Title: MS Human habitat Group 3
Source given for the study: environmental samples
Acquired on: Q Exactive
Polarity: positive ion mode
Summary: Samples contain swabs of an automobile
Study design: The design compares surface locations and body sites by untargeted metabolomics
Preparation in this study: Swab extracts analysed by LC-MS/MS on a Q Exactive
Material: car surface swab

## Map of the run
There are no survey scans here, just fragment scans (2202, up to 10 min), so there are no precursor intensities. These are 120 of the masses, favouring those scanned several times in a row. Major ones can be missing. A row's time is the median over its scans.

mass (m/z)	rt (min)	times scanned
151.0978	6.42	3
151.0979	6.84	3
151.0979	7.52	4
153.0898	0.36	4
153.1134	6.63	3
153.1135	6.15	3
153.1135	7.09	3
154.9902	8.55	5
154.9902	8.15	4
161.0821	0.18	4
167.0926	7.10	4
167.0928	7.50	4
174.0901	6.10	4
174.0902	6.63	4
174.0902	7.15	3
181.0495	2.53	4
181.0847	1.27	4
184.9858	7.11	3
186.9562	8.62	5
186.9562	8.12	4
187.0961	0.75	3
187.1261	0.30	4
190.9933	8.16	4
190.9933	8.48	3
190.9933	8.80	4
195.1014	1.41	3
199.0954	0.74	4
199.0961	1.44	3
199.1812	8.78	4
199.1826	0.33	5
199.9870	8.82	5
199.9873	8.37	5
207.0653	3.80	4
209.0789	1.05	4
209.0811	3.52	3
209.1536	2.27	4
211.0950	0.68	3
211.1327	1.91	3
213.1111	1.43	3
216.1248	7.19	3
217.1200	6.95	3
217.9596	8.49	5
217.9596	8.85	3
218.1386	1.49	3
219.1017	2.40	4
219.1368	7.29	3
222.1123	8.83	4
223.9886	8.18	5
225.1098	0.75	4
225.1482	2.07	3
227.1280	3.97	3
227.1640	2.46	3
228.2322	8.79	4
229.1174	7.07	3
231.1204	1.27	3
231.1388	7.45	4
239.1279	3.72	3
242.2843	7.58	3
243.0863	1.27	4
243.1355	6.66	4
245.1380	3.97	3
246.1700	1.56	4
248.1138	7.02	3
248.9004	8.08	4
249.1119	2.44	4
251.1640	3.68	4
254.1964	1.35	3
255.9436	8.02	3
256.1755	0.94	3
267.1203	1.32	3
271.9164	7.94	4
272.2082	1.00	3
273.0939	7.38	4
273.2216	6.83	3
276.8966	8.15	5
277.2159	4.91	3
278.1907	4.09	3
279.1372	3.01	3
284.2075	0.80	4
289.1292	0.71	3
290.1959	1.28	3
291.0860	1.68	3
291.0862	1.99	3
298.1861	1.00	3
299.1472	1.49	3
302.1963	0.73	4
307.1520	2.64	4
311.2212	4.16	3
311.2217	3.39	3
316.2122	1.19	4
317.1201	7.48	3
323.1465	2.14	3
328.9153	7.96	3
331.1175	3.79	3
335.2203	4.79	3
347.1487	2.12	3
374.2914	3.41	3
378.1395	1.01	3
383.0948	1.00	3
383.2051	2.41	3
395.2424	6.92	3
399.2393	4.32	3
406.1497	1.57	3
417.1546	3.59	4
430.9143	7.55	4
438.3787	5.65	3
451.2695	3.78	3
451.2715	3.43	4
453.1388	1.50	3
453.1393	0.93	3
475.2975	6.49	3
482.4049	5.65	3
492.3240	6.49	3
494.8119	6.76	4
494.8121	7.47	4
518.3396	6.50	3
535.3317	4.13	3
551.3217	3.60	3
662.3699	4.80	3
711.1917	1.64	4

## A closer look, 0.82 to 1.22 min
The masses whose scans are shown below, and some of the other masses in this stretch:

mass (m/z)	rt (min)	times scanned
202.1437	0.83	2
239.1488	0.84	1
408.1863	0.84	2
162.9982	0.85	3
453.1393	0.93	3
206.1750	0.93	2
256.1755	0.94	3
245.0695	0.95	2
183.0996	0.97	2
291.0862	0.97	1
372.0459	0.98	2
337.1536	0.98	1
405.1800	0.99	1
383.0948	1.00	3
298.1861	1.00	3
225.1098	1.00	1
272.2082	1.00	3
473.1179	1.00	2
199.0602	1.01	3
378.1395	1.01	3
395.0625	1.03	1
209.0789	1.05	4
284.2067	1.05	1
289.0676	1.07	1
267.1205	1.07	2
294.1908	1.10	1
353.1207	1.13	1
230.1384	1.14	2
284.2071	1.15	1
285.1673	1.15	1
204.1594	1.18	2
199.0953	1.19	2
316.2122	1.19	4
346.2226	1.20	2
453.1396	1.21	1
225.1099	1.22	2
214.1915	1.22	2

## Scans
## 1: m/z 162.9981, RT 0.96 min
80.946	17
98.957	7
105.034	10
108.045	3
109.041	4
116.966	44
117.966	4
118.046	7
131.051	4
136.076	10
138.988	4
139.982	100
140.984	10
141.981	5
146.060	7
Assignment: Reads as inorganic or metal-containing ion. Estimated probability 0.80.

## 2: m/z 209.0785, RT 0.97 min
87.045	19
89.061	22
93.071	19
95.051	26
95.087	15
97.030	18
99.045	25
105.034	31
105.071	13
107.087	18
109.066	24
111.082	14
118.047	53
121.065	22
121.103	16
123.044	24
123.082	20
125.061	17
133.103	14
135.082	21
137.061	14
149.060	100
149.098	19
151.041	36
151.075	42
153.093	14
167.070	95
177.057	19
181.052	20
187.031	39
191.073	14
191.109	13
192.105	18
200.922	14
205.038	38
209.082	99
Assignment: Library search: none. No confident formula. By mass alone: 99.045 C5H7O2+.

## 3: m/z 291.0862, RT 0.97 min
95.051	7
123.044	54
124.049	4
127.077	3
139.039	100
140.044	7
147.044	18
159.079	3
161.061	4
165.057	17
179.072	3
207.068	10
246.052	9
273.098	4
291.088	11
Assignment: The ion is C15H15O6+. This scan alone may not settle the call. Estimated probability 0.98.
Fragment ions:
291.088: C15H15O6+ precursor
147.044: C9H7O2+
139.039: C7H7O3+
123.044: C7H7O2+

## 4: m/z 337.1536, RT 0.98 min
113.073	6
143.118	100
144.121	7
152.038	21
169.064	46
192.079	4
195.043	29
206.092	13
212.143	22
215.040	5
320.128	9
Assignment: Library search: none. Candidate ion formulas, none certain: C12H25N4O5S+ 0.43; C15H22ClN6O+ 0.12. By mass alone: 143.118 C7H15N2O+.

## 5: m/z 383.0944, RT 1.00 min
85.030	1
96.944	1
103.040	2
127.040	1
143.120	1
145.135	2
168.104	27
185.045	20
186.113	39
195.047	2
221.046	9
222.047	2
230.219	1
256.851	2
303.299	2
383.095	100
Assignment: C15H20NaO10+; most likely C15H20O10 as [M+Na]+. No structure assigned.

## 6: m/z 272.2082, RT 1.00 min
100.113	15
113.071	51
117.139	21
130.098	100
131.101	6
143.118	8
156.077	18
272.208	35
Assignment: Tentative composition C12H26N5O2+. Estimated probability 0.65.
Fragment ions:
272.208: C12H26N5O2+ precursor
156.077: C6H10N3O2+
143.118: C7H15N2O+
130.098: C5H12N3O+
117.139: C6H17N2+
113.071: C5H9N2O+
100.113: C6H14N+

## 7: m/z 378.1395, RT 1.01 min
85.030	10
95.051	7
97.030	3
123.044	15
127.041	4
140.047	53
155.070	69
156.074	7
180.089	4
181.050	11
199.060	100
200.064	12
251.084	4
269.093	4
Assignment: Appears at about the same time as scan 5, and the two masses fit one molecule, C15H20O10, as [M+Na]+ there and [M+NH4]+ here. Glucosyringic acid, COc1cc(C(=O)O)cc(OC)c1OC1OC(CO)C(O)C(O)C1O or a close isomer (C15H20O10, [M+NH4]+). Estimated probability 0.94. Class: Tannins.
Ranked candidates for C15H20O10 [M+NH4]+:
Glucosyringic acid, COc1cc(C(=O)O)cc(OC)c1OC1OC(CO)C(O)C(O)C1O (40%)
Benzoic acid + 1O, 2MeO, O-Hex, COc1cc(C(=O)OC2OC(CO)C(O)C(O)C2O)cc(OC)c1O (12%)
other (48%)
Fragment ions:
199.060: C9H11O5+
181.050: C9H9O4+
155.070: C8H11O3+
140.047: C7H8O3+•
123.044: C7H7O2+

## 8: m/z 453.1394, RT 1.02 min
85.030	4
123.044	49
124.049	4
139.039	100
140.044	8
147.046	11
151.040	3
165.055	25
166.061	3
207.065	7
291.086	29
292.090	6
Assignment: [M+H]+ of C21H24O11; a weak lead is Catechin 7-O-glucopyranoside, OCC1OC(Oc2cc(O)c3c(c2)OC(c2ccc(O)c(O)c2)C(O)C3)C(O)C(O)C1O or something close to it. Estimated probability 0.50. Class: Flavonoids.
Fragment ions:
291.086: C15H15O6+
207.065: C11H11O4+
165.055: C9H9O3+
139.039: C7H7O3+
123.044: C7H7O2+

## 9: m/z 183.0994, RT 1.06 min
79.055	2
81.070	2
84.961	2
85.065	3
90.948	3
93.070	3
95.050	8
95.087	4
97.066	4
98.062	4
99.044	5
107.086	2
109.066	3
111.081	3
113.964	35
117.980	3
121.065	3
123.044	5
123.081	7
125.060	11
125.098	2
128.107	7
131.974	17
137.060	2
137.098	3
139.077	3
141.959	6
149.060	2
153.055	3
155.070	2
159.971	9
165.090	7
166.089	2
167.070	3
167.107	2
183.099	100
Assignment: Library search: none. No confident formula. By mass alone: 125.060 C7H9O2+, 123.044 C7H7O2+, 111.081 C7H11O+, 85.065 C5H9O+.

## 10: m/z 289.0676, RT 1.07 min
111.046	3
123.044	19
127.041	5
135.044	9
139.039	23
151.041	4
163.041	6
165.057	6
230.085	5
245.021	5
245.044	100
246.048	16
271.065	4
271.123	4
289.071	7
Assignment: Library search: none. No confident formula. By mass alone: 139.039 C7H7O3+, 123.044 C7H7O2+.

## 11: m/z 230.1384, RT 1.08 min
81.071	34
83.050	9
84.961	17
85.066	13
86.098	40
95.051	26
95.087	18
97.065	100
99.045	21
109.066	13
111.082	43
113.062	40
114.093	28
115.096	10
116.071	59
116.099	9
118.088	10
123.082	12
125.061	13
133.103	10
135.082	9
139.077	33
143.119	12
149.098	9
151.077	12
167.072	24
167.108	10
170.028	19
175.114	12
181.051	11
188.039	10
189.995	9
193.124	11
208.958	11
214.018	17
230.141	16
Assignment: The ion is C11H20NO4+. This scan alone may not settle the call.

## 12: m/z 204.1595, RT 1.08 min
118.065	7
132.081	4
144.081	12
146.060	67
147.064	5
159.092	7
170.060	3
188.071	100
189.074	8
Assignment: Tentative composition C10H22NO3+. The call may need more than this one scan. Some main peaks are unassigned, so the spectrum may be mixed.

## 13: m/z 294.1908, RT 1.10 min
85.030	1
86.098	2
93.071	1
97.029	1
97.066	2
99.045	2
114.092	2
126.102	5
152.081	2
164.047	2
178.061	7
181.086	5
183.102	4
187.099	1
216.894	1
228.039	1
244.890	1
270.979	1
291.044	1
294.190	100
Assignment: Tentative composition C13H28NO6+. Another ion of the same compound would help confirm this.

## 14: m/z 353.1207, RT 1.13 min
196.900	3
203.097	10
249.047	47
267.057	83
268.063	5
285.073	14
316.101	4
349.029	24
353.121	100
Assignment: The ion is C15H22NaO8+. Another ion of the same compound would help confirm this. Some main peaks are unassigned, so the spectrum may be mixed.

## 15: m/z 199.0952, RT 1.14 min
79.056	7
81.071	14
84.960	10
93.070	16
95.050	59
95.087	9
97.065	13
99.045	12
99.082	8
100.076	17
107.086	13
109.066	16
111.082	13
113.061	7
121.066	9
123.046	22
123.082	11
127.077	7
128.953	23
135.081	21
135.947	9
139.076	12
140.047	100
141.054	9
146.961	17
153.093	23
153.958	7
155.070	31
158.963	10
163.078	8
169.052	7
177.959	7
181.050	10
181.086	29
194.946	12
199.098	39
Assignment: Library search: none. No confident formula. Precursor loses H2O to 181.086, C2H4O2 to 139.076. By mass alone: 107.086 C8H11+, 99.045 C5H7O2+, 97.065 C6H9O+, 95.050 C6H7O+, 93.070 C7H9+.

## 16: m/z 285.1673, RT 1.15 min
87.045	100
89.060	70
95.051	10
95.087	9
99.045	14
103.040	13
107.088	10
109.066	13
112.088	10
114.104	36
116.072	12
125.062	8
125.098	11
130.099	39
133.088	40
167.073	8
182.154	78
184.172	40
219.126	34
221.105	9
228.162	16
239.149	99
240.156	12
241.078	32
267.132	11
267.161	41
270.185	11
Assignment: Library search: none. No confident formula. By mass alone: 89.060 C4H9O2+, 87.045 C4H7O2+. Possible markers: 89.060 (polyethylene glycol unit).

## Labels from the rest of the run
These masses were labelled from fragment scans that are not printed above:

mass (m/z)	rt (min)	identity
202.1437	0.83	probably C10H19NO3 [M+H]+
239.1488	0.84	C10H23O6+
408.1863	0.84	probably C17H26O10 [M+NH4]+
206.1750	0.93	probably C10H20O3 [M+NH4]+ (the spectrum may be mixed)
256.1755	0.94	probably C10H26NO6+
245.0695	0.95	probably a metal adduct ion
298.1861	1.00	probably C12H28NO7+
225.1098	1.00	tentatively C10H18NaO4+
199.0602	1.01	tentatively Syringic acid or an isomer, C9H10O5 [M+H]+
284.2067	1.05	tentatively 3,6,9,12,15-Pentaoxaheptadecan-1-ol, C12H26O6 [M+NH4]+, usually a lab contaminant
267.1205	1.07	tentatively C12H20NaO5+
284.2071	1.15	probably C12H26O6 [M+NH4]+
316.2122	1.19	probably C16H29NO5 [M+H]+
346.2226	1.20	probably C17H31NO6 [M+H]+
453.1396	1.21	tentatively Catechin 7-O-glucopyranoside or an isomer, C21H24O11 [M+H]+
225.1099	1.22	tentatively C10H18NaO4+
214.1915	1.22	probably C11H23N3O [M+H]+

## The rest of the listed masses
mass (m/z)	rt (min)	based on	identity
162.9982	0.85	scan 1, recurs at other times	probably an inorganic or metal-containing ion (perhaps background, or a peak's tail)
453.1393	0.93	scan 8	tentatively Catechin 7-O-glucopyranoside or an isomer, C21H24O11 [M+H]+
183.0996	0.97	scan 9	unlabelled
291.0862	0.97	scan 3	probably C15H15O6+
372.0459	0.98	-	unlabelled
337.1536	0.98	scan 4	unlabelled
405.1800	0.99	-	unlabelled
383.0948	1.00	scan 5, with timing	probably [M+Na]+ of the molecule that gives 378.1395 (Glucosyringic acid or an isomer)
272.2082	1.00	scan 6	tentatively C12H26N5O2+
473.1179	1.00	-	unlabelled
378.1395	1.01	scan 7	Glucosyringic acid or an isomer, C15H20O10 [M+NH4]+
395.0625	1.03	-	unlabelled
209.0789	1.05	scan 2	unlabelled
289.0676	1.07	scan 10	unlabelled
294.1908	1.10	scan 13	tentatively C13H28NO6+
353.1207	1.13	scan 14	probably C15H22NaO8+ (the spectrum may be mixed)
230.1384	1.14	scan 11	probably C11H20NO4+
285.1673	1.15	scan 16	unlabelled
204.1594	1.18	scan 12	tentatively C10H22NO3+ (the spectrum may be mixed)
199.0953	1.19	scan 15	unlabelled

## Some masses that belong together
- At 1.01 min, 2 masses probably come from one molecule, Glucosyringic acid or an isomer (C15H20O10): 378.1395 [M+NH4]+ and 383.0948 [M+Na]+.